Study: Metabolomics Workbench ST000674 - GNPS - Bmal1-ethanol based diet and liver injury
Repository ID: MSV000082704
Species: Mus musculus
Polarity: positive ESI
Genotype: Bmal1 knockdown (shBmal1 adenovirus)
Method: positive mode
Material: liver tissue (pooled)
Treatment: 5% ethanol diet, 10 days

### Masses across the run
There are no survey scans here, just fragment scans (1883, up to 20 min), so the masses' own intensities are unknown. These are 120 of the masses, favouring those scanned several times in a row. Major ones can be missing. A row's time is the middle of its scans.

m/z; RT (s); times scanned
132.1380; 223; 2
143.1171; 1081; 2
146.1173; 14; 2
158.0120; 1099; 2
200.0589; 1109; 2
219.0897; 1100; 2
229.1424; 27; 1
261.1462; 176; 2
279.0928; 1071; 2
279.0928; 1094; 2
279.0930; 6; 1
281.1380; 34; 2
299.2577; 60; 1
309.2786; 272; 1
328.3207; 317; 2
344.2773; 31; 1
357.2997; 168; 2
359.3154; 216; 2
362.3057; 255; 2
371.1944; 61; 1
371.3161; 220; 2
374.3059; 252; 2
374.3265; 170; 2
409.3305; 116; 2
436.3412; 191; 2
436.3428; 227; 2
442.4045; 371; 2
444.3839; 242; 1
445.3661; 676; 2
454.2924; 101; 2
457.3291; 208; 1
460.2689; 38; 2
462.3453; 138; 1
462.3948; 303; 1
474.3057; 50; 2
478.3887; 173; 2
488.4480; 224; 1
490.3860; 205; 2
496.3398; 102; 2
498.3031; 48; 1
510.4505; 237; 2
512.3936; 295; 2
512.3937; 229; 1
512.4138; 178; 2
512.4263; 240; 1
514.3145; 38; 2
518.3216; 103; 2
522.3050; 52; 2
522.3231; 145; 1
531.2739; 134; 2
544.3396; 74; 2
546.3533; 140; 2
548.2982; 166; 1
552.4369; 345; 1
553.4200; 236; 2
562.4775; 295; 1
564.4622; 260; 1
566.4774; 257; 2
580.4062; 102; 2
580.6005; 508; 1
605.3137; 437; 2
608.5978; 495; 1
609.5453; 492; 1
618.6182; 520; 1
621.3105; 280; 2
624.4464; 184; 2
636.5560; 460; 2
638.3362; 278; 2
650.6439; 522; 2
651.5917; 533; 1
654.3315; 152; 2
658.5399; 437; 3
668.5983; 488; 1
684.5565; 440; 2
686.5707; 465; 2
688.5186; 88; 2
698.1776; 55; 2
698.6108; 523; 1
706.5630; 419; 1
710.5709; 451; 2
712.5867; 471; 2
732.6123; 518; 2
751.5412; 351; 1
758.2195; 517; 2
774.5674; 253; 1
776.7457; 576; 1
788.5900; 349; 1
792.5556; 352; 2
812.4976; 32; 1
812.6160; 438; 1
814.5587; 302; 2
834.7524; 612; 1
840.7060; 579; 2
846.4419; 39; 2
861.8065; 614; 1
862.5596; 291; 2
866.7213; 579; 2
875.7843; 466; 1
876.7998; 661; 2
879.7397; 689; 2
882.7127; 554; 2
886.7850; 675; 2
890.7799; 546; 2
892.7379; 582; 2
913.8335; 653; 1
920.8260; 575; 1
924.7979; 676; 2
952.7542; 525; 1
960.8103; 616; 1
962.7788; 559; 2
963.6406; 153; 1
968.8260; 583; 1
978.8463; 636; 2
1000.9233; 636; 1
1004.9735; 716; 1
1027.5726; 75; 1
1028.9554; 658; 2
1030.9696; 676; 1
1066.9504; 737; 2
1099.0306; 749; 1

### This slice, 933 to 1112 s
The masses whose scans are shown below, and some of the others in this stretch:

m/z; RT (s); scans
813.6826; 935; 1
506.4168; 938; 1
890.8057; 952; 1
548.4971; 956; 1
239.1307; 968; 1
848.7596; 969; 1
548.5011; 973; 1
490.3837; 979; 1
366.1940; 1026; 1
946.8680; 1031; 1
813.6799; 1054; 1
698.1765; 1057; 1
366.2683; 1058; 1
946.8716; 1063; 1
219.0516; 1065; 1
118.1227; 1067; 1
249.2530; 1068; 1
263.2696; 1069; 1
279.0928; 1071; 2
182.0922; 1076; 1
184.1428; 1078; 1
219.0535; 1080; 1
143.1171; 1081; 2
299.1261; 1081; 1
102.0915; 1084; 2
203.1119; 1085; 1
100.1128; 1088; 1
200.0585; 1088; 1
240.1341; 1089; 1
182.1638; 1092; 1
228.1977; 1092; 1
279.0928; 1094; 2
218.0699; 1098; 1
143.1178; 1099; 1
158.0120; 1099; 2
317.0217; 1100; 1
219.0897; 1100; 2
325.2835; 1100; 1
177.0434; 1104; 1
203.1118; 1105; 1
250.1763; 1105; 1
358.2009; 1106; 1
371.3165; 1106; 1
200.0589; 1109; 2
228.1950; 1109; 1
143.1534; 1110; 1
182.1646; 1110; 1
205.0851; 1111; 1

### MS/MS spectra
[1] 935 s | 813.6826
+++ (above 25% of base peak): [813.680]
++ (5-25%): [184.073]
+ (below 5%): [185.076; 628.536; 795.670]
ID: Fragments are those of a sphingomyelin. Mass fits SM 42:2;O2, C47H93N2O6P, as [M+H]+. Sum composition; the individual chains are not resolved.
Peaks:
184.073 C5H15NO4P+
813.680 C47H94N2O6P+ precursor

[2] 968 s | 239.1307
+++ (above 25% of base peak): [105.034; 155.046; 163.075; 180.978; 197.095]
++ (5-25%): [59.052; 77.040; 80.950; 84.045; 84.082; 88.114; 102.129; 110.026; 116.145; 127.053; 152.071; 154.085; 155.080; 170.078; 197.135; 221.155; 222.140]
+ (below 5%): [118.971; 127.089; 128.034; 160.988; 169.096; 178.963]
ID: No confident match or formula.

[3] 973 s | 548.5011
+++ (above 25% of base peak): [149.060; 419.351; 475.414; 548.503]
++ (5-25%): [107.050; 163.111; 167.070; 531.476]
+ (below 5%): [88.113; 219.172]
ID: [M+NH4]+ of C35H62O3; probably Irganox 1076, CCCCCCCCCCCCCCCCCCOC(=O)CCc1cc(C(C)(C)C)c(O)c(C(C)(C)C)c1 or a near isomer. Likely class: Fatty Acyls.
Candidates for C35H62O3 [M+NH4]+, with the chance of each:
Irganox 1076, CCCCCCCCCCCCCCCCCCOC(=O)CCc1cc(C(C)(C)C)c(O)c(C(C)(C)C)c1, p=39%
octadecyl 3-(2,3-ditert-butyl-4-hydroxyphenyl)propanoate, CCCCCCCCCCCCCCCCCCOC(=O)CCc1ccc(O)c(C(C)(C)C)c1C(C)(C)C, p=3%
none of these, p=58%
Peaks:
107.050 C7H7O+
149.060 C9H9O2+
163.111 C11H15O+
167.070 C9H11O3+
419.351 C27H47O3+
475.414 C31H55O3+
531.476 C35H63O3+
548.503 C35H66NO3+ precursor

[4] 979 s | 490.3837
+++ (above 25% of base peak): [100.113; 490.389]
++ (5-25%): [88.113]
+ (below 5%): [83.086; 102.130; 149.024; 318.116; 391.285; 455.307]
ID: By mass alone: 100.113 C6H14N+, 83.086 C6H11+.

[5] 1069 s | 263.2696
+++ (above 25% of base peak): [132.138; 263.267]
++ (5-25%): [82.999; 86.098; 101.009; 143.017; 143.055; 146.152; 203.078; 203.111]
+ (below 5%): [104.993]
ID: Ion formula probably C14H35N2O2+. Another ion of the same compound would help confirm this.
Peaks:
132.138 C7H18NO+
263.267 C14H35N2O2+ precursor

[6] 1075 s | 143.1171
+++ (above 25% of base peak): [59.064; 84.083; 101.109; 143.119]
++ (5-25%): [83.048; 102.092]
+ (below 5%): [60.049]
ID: Ion formula probably C7H15N2O+. Another ion of the same compound would help confirm this.

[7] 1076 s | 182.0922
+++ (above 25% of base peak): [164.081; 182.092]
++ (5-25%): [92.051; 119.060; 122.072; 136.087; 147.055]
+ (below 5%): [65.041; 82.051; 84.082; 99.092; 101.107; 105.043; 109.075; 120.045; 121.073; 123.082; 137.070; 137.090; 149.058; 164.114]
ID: Ion C8H12N3O2+, likely [M+H]+ of C8H11N3O2; structure open.
Peaks:
84.082 C5H10N+
99.092 C5H11N2+
119.060 C7H7N2+
120.045 C7H6NO+
136.087 C7H10N3+
137.070 C7H9N2O+
147.055 C8H7N2O+
164.081 C8H10N3O+
182.092 C8H12N3O2+ precursor

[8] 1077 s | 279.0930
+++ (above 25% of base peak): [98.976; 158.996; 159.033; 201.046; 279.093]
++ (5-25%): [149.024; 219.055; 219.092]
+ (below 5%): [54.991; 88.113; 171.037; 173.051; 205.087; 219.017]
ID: Composition C18H16OP+; not identified further.

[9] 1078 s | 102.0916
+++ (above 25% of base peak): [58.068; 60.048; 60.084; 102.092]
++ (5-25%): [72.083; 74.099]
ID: Ion formula probably C5H12NO+.

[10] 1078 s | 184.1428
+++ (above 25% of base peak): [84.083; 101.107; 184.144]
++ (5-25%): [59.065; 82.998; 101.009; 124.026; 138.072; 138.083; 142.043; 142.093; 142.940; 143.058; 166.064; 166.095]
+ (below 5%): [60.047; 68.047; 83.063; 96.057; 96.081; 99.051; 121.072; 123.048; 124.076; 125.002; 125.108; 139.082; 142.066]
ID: By mass alone: 101.107 C5H13N2+, 96.081 C6H10N+.

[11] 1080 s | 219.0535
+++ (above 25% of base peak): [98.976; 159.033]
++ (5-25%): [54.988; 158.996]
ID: Likely metal adduct ion.

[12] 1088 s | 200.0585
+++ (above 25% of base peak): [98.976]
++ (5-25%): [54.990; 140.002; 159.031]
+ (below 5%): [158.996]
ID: Likely calcium adduct ion: CaC7H14NO3+.

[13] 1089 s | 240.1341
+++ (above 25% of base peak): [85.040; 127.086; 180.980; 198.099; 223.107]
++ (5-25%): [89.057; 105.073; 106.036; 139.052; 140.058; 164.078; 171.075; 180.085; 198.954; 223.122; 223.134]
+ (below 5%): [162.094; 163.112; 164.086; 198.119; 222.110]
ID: Ion formula probably C11H18N3O3+.
Peaks:
85.040 C3H5N2O+
127.086 C6H11N2O+
198.099 C9H14N2O3+•
223.107 C11H15N2O3+

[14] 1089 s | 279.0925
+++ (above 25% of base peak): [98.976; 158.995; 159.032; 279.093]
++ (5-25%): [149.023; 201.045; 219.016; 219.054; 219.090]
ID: Likely metal adduct ion.

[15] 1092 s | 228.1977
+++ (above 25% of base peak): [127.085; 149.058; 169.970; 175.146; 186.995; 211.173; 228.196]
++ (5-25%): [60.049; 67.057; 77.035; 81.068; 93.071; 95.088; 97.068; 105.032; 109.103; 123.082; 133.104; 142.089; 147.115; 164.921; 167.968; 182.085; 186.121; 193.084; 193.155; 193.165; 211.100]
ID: Not annotated.

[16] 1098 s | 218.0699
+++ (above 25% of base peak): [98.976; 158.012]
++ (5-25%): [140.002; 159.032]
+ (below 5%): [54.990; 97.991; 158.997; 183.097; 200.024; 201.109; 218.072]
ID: Likely calcium adduct ion: CaC7H16NO4+.

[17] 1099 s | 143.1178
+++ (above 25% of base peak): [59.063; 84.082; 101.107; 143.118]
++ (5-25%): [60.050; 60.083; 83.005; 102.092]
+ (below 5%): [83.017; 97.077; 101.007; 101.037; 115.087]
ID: Ion formula probably C7H15N2O+. Another ion of the same compound would help confirm this.

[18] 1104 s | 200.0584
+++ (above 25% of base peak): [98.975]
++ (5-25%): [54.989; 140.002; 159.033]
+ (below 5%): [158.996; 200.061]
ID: Likely calcium adduct ion: CaC7H14NO3+.

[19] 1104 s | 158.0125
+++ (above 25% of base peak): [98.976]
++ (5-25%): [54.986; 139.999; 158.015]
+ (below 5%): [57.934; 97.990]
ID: Likely inorganic or metal-containing ion.

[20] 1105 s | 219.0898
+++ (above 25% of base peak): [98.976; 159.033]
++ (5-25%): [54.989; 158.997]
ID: Likely metal adduct ion.

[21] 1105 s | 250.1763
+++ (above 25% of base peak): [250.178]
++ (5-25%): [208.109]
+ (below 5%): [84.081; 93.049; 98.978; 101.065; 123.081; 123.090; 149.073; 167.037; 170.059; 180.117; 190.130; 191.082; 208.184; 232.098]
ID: By mass alone: 84.081 C5H10N+. Possible markers: 84.081 (lysine or pipecolate immonium).

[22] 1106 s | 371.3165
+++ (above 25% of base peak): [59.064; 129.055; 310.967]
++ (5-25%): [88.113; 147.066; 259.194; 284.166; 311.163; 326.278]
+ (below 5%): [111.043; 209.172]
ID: Ion formula probably C22H43O4+. The call may need more than this one scan.

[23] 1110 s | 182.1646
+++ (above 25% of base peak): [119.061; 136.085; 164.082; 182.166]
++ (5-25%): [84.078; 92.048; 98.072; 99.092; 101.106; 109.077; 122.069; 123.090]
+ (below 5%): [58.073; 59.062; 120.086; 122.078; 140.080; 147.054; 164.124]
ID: Ion formula probably C10H20N3+. The call may need more than this one scan.

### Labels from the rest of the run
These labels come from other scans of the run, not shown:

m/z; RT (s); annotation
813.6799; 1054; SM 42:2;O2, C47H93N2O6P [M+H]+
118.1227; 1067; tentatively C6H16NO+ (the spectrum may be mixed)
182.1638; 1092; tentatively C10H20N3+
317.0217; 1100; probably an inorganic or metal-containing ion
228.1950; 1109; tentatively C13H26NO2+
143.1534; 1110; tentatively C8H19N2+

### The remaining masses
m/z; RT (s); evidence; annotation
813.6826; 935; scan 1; SM 42:2;O2, C47H93N2O6P [M+H]+
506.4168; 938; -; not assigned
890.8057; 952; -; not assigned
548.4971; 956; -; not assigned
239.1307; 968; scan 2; not assigned
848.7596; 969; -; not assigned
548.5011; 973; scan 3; likely Irganox 1076 or an isomer, C35H62O3 [M+NH4]+, usually a lab contaminant
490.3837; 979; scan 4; not assigned
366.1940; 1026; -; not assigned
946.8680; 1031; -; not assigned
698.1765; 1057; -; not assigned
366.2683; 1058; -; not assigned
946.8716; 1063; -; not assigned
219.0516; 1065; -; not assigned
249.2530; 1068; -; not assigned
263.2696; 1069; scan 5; tentatively C14H35N2O2+
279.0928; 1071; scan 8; probably C18H16OP+
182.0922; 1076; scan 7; probably C8H11N3O2 [M+H]+
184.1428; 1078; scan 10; not assigned
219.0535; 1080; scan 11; probably a metal adduct ion
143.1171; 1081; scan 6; tentatively C7H15N2O+
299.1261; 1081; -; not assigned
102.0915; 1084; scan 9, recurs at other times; tentatively C5H12NO+ (perhaps background, or a peak's tail)
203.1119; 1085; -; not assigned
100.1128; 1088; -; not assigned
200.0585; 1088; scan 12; probably a calcium adduct ion
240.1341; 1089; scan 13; tentatively C11H18N3O3+
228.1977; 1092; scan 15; not assigned
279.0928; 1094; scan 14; probably a metal adduct ion
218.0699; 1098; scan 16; probably a calcium adduct ion
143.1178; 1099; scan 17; tentatively C7H15N2O+
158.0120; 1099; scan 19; probably an inorganic or metal-containing ion
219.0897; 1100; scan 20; probably a metal adduct ion
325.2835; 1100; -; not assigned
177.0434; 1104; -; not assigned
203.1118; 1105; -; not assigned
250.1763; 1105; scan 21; not assigned
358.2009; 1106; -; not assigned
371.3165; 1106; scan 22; tentatively C22H43O4+
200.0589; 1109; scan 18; probably a calcium adduct ion
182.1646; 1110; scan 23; tentatively C10H20N3+
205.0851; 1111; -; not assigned